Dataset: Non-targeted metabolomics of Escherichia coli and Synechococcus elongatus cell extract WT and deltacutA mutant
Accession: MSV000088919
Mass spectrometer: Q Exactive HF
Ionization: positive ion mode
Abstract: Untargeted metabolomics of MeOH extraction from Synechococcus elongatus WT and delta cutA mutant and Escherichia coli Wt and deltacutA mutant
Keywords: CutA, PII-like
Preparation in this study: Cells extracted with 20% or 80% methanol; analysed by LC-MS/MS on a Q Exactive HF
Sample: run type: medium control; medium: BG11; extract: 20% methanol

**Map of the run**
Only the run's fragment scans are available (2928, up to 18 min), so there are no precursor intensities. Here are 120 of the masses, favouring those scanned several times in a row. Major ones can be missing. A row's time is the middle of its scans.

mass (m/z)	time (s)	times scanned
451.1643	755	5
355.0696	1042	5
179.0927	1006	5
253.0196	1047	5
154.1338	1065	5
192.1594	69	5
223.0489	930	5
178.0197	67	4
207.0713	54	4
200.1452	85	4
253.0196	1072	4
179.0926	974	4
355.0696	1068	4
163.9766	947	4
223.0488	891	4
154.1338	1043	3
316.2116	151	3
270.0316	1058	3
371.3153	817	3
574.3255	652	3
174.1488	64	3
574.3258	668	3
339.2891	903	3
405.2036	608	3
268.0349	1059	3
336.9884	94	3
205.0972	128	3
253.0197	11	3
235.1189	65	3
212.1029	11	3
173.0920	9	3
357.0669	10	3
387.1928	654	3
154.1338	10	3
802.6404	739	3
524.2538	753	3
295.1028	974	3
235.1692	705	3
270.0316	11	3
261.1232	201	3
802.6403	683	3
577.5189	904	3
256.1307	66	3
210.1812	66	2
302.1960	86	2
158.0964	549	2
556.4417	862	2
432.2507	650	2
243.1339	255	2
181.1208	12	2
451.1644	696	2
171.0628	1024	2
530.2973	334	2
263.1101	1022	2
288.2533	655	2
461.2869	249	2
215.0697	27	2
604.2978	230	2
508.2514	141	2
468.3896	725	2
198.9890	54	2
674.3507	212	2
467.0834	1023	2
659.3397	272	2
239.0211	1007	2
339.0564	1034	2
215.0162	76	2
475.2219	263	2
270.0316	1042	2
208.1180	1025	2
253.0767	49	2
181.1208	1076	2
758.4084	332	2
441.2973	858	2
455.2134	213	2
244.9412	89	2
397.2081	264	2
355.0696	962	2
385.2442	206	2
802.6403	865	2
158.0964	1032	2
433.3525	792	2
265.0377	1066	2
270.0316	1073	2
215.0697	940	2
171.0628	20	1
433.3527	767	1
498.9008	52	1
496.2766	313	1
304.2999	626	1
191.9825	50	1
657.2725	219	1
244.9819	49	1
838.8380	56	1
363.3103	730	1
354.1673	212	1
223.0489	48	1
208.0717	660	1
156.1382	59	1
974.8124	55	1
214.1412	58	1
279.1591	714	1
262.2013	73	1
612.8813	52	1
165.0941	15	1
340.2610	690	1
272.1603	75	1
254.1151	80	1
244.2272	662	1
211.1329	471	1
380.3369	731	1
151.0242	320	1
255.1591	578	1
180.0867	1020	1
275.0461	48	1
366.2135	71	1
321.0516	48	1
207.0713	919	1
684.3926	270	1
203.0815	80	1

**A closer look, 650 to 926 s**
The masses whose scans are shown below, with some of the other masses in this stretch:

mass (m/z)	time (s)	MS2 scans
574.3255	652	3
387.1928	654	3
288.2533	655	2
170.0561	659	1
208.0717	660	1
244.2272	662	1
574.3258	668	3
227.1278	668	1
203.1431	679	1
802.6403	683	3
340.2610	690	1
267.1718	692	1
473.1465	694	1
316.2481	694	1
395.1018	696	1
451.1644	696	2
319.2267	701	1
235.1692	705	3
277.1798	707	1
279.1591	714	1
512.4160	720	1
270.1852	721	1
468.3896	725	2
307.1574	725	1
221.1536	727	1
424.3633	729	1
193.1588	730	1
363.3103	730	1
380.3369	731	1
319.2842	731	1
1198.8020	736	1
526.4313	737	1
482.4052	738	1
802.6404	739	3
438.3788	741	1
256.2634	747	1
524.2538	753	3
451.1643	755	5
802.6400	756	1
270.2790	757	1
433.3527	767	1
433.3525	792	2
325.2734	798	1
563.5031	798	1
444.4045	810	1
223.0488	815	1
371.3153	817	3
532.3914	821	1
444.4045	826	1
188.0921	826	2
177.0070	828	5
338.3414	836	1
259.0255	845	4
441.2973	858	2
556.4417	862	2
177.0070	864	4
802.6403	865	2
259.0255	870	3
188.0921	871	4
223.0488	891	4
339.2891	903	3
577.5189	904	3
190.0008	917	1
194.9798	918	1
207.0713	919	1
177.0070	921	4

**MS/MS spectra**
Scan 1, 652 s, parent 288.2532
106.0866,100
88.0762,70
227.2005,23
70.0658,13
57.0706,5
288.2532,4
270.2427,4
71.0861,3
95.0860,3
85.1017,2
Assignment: Fragments: 227.2005 C14H27O2+, 106.0866 C4H12NO2+, 88.0762 C4H10NO+, 70.0658 C4H8N+. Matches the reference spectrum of Lauryl diethanolamide. Formula C16H33NO3, ion [M+H]+, structure CCCCCCCCCCCC(=O)N(CCO)CCO. Branching and double-bond position are not determined by this spectrum.

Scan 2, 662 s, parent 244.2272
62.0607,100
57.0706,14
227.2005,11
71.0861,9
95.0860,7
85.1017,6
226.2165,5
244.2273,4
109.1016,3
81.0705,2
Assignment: Assigned ions: 227.2005 C14H27O2+, 95.0860 C7H11+, 85.1017 C6H13+, 71.0861 C5H11+, 62.0607 C2H8NO+, 57.0706 C4H9+. [M+H]+ of C14H29NO2: N-lauroylethanolamine, CCCCCCCCCCCC(=O)NCCO, or an isomer much like it. Likely class: Organonitrogen compounds.

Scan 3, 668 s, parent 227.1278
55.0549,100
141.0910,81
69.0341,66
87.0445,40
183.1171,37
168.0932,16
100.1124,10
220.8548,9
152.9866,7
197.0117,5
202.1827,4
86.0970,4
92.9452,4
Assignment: Assigned product ions: 141.0910 C8H13O2+, 87.0445 C4H7O2+, 69.0341 C4H5O+, 55.0549 C4H7+. Ion C12H19O4+, likely [M+H]+ of C12H18O4; structure open. Likely class: Carboxylic acids and derivatives.
Possible structures for C12H18O4 [M+H]+ (probability): 0.49 1,3-Butyleneglycol dimethacrylate, C=C(C)C(=O)OCCC(C)OC(=O)C(=C)C | 0.21 Butane-1,4-diyl bis(2-methylprop-2-enoate), C=C(C)C(=O)OCCCCOC(=O)C(=C)C | 0.06 4-[(E)-but-2-enoyl]oxybutyl (E)-but-2-enoate, CC=CC(=O)OCCCCOC(=O)C=CC | 0.04 [3-[(E)-but-2-enoyl]oxy-2-methylpropyl] (E)-but-2-enoate, CC=CC(=O)OCC(C)COC(=O)C=CC | 0.20 something else

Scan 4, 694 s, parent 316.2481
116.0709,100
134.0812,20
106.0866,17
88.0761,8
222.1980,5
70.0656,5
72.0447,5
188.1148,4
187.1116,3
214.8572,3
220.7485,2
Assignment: Fragments: 134.0812 C5H12NO3+, 116.0709 C5H10NO2+, 106.0866 C4H12NO2+, 88.0761 C4H10NO+, 72.0447 C3H6NO+, 70.0656 C4H8N+. The ion is C17H34NO4+. Likely class: Fatty Acyls.

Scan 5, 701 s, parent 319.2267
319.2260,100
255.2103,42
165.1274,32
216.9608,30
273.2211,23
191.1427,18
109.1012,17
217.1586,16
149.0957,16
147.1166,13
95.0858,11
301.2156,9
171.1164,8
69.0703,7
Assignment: Assigned ions: 273.2211 C19H29O+, 255.2103 C19H27+, 217.1586 C15H21O+, 191.1427 C13H19O+, 165.1274 C11H17O+, 109.1012 C8H13+. Ion C20H31O3+, likely [M+H]+ of C20H30O3; structure open.

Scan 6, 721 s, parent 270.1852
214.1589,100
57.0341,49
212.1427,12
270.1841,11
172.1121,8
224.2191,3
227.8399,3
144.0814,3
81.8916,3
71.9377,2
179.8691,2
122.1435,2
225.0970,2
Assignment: Assigned ions: 214.1589 C15H20N+, 57.0341 C3H5O+. Ion C18H24NO+, likely [M+H]+ of C18H23NO; structure open.

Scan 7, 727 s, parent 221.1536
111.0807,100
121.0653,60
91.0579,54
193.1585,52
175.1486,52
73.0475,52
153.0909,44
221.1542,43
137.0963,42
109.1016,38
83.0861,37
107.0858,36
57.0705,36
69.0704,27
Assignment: Fragment formulas: 121.0653 C8H9O+, 111.0807 C7H11O+. The ion is C14H21O2+.

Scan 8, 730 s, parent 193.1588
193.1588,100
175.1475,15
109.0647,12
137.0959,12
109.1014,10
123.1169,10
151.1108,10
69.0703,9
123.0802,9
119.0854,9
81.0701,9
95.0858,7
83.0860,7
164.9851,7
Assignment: Assigned product ions: 175.1475 C13H19+, 137.0959 C9H13O+, 109.0647 C7H9O+. The ion is C13H21O+. Possibly formed in the source.

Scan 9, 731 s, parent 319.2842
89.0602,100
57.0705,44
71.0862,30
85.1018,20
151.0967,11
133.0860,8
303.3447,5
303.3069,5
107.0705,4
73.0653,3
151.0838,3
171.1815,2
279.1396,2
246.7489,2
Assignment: Assigned ions: 151.0967 C6H15O4+, 107.0705 C4H11O3+, 85.1018 C6H13+, 73.0653 C4H9O+, 71.0862 C5H11+, 57.0705 C4H9+. Triethylene Glycol Monododecyl Ether, C18H38O4, [M+H]+, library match (level 2). SMILES C(CCCCCCC)CCCCOCCOCCOCCO Chain isomers are possible.

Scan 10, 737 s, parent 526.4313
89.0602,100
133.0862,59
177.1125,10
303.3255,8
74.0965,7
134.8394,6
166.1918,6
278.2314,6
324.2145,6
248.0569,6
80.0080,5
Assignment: Ion C27H60NO8+, likely [M+NH4]+ of C27H56O8; structure open. Likely class: Organooxygen compounds.
Possible structures for C27H56O8 [M+NH4]+ (probability): 0.19 CCCCCCCCCCCCCOCCOCCOCCOCCOCCOCCOCCO | 0.10 CCCCCCCCCCCC(C)OCCOCCOCCOCCOCCOCCOCCO (in silico) | 0.71 something else

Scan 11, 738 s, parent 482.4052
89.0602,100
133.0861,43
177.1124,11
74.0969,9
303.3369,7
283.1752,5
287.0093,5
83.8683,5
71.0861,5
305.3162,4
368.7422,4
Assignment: Fragments: 283.1752 C12H27O7+, 71.0861 C5H11+. Ion C25H56NO7+, likely [M+NH4]+ of C25H52O7; structure open.
Possible structures for C25H52O7 [M+NH4]+ (probability): 0.21 CCCCCCCCCCCCCOCCOCCOCCOCCOCCOCCO | 0.12 CCCCCCCCCCCC(C)OCCOCCOCCOCCOCCOCCO (in silico) | 0.03 CC(C)CCCCCCCCCCOCCOCCOCCOCCOCCOCCO | 0.64 something else

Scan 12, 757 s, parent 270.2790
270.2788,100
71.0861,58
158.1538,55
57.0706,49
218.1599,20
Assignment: Assigned product ions: 158.1538 C9H20NO+, 71.0861 C5H11+, 57.0706 C4H9+. Ion C17H36NO+, likely [M+H]+ of C17H35NO; structure open.
Possible structures for C17H35NO [M+H]+ (probability): 0.28 N,N-bis(2-ethylhexyl)formamide, CCCCC(CC)CN(C=O)CC(CC)CCCC | 0.06 N,N-dioctylformamide, CCCCCCCCN(C=O)CCCCCCCC | 0.04 N-octylnonanamide, CCCCCCCCNC(=O)CCCCCCCC | 0.62 something else

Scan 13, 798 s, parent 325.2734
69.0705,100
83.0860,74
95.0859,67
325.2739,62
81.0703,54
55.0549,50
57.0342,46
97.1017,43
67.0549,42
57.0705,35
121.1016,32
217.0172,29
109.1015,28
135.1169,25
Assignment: Fragments: 95.0859 C7H11+, 83.0860 C6H11+, 81.0703 C6H9+, 69.0705 C5H9+. The ion is C20H37O3+. Likely class: Glycerolipids.

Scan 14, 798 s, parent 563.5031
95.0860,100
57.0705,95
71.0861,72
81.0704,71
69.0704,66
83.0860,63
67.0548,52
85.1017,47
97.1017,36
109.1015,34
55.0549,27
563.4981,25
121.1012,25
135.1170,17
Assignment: Assigned product ions: 95.0860 C7H11+, 71.0861 C5H11+, 57.0705 C4H9+. The ion is C36H67O4+. Likely class: Glycerolipids.

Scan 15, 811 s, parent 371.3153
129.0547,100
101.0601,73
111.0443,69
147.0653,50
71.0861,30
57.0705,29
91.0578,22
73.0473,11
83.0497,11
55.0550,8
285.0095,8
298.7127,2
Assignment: Fragments: 147.0653 C6H11O4+, 129.0547 C6H9O3+, 111.0443 C6H7O2+, 101.0601 C5H9O2+, 71.0861 C5H11+, 57.0705 C4H9+. [M+H]+, C22H42O4, C(OC(=O)CCCCC(=O)OCC(CC)CCCC)C(CC)CCCC, Di(2-ethylhexyl) adipate [level 2]. Compound class: Lipids and lipid-like molecules / Fatty Acyls.

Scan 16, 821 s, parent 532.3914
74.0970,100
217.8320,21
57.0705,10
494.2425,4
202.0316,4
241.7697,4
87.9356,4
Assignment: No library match. Formula: undetermined. By mass alone: 74.0970 C4H12N+, 57.0705 C4H9+.

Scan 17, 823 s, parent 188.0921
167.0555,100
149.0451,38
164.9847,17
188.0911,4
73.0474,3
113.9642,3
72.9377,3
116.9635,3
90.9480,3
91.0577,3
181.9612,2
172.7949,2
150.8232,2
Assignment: Reads as siloxane background ion.

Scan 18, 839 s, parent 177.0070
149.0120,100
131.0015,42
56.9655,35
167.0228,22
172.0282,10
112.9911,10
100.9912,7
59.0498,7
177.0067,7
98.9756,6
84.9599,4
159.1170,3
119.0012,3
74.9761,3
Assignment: Reads as calcium adduct ion (CaC4H9O5+).

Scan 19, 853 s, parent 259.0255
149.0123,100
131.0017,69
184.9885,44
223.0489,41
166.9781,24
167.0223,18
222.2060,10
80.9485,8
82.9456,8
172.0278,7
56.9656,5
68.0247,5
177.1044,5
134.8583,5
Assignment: Reads as metal adduct ion.

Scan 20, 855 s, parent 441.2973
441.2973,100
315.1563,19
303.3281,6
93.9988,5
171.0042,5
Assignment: Ion C26H42NaO4+, likely [M+Na]+ of C26H42O4; structure open. Likely class: Benzene and substituted derivatives.
Possible structures for C26H42O4 [M+Na]+ (probability): 0.38 Diisononyl phthalate, CC(C)CCCCCCOC(=O)c1ccccc1C(=O)OCCCCCCC(C)C | 0.07 Bis(3,5,5-trimethylhexyl) phthalate, CC(CCOC(=O)c1ccccc1C(=O)OCCC(C)CC(C)(C)C)CC(C)(C)C | 0.04 bis(2-methyloctyl) benzene-1,2-dicarboxylate, CCCCCCC(C)COC(=O)c1ccccc1C(=O)OCC(C)CCCCCC | 0.03 Dinonyl phthalate, CCCCCCCCCOC(=O)c1ccccc1C(=O)OCCCCCCCCC | 0.48 something else

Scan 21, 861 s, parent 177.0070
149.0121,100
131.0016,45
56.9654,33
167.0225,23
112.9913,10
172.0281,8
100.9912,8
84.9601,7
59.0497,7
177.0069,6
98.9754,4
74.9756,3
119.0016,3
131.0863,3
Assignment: Reads as calcium adduct ion (CaC4H9O5+).

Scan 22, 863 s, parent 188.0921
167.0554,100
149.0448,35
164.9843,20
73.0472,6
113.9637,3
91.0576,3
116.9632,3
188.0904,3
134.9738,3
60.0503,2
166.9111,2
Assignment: Reads as siloxane background ion.

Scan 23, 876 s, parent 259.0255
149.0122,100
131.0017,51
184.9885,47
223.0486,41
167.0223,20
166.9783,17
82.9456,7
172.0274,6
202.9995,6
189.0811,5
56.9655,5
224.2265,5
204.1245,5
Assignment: Reads as metal adduct ion.

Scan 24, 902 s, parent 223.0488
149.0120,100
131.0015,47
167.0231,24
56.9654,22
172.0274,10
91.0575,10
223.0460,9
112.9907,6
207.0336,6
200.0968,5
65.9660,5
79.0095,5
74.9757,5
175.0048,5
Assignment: Reads as calcium adduct ion (CaC6H15O6+).

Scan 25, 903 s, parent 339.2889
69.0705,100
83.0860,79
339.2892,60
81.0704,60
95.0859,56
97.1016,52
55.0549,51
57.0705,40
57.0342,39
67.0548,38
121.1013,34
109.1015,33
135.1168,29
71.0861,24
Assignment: Peaks explained: 97.1016 C7H13+, 95.0859 C7H11+, 83.0860 C6H11+, 81.0704 C6H9+, 69.0705 C5H9+, 55.0549 C4H7+. The ion is C21H39O3+. Likely class: Glycerolipids.

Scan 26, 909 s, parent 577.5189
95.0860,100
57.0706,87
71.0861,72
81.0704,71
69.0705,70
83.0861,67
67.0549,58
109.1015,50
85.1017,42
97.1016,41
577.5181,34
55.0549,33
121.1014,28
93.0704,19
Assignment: Fragments: 95.0860 C7H11+, 57.0706 C4H9+. The ion is C37H69O4+.

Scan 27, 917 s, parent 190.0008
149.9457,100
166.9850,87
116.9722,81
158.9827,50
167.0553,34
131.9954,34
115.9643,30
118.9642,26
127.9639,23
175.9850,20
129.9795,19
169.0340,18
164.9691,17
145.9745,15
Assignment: Reads as inorganic or metal-containing ion.

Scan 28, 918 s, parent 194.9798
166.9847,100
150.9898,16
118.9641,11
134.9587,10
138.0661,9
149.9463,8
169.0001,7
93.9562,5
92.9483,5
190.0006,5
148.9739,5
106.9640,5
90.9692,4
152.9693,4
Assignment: Reads as inorganic or metal-containing ion.

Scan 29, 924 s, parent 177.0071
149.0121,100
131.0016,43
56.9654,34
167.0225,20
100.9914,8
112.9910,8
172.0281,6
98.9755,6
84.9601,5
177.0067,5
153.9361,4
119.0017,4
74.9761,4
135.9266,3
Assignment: Reads as calcium adduct ion (CaC4H9O5+).

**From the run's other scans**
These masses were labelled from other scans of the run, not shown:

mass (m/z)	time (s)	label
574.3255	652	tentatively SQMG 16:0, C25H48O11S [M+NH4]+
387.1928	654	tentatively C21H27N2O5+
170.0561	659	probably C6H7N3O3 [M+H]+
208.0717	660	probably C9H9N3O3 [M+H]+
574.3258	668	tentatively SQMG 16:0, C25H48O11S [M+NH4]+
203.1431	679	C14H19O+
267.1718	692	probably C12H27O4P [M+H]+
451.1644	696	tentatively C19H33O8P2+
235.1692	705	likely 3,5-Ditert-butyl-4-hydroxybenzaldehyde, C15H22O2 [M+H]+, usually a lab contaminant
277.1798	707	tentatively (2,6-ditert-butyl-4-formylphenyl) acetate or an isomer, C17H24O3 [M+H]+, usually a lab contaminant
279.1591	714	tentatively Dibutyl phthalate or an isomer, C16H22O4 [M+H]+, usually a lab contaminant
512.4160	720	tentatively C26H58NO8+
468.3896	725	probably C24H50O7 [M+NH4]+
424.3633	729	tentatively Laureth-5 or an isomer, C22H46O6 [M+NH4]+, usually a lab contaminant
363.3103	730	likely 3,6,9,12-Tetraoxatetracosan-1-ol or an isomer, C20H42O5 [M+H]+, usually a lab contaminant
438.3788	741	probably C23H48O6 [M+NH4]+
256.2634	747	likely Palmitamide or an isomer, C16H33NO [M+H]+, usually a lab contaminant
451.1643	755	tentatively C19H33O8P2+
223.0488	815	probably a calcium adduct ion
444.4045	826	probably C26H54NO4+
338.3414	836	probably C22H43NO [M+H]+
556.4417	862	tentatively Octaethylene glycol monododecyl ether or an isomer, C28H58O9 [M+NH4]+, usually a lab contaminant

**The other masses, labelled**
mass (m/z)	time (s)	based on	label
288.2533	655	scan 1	putatively Lauryl diethanolamide or an isomer, C16H33NO3 [M+H]+, usually a lab contaminant
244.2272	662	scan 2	N-lauroylethanolamine or an isomer, C14H29NO2 [M+H]+
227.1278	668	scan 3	probably C12H18O4 [M+H]+
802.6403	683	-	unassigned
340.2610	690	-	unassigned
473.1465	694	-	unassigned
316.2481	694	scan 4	C17H34NO4+
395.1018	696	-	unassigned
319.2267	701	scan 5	probably C20H30O3 [M+H]+
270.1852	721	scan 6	probably C18H23NO [M+H]+
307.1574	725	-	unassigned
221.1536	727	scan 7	C14H21O2+
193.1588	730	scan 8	C13H21O+
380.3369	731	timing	probably [M+NH4]+ of the molecule that gives 363.3103 (likely 3,6,9,12-Tetraoxatetracosan-1-ol or an isomer), usually a lab contaminant
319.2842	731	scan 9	putatively Triethylene Glycol Monododecyl Ether or an isomer, C18H38O4 [M+H]+, usually a lab contaminant
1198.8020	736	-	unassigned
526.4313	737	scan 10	probably C27H56O8 [M+NH4]+
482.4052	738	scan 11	probably C25H52O7 [M+NH4]+
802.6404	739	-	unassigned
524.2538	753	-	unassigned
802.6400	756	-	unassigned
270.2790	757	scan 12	probably C17H35NO [M+H]+
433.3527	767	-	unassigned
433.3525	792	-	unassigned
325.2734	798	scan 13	C20H37O3+
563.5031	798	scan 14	C36H67O4+
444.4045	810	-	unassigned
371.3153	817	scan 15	putatively Di(2-ethylhexyl) adipate, C22H42O4 [M+H]+, usually a lab contaminant
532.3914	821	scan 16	unassigned
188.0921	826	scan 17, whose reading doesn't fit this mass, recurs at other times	unassigned (perhaps background, or a peak's tail)
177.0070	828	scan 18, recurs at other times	probably a calcium adduct ion (perhaps background, or a peak's tail)
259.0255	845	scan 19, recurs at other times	probably a metal adduct ion (perhaps background, or a peak's tail)
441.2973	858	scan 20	probably C26H42O4 [M+Na]+
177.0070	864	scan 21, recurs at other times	probably a calcium adduct ion (perhaps background, or a peak's tail)
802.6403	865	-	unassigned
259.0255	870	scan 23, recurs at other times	probably a metal adduct ion (perhaps background, or a peak's tail)
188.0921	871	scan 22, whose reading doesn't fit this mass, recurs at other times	unassigned (perhaps background, or a peak's tail)
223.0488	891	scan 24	probably a calcium adduct ion
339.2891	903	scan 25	C21H39O3+
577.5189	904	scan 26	C37H69O4+
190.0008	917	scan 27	probably an inorganic or metal-containing ion
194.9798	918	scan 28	probably an inorganic or metal-containing ion
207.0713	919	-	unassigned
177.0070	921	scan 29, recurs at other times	probably a calcium adduct ion (perhaps background, or a peak's tail)

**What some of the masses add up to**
- At 730 s, 2 masses probably come from one molecule, likely 3,6,9,12-Tetraoxatetracosan-1-ol or an isomer (C20H42O5), usually a lab contaminant: 363.3103 [M+H]+ and 380.3369 [M+NH4]+.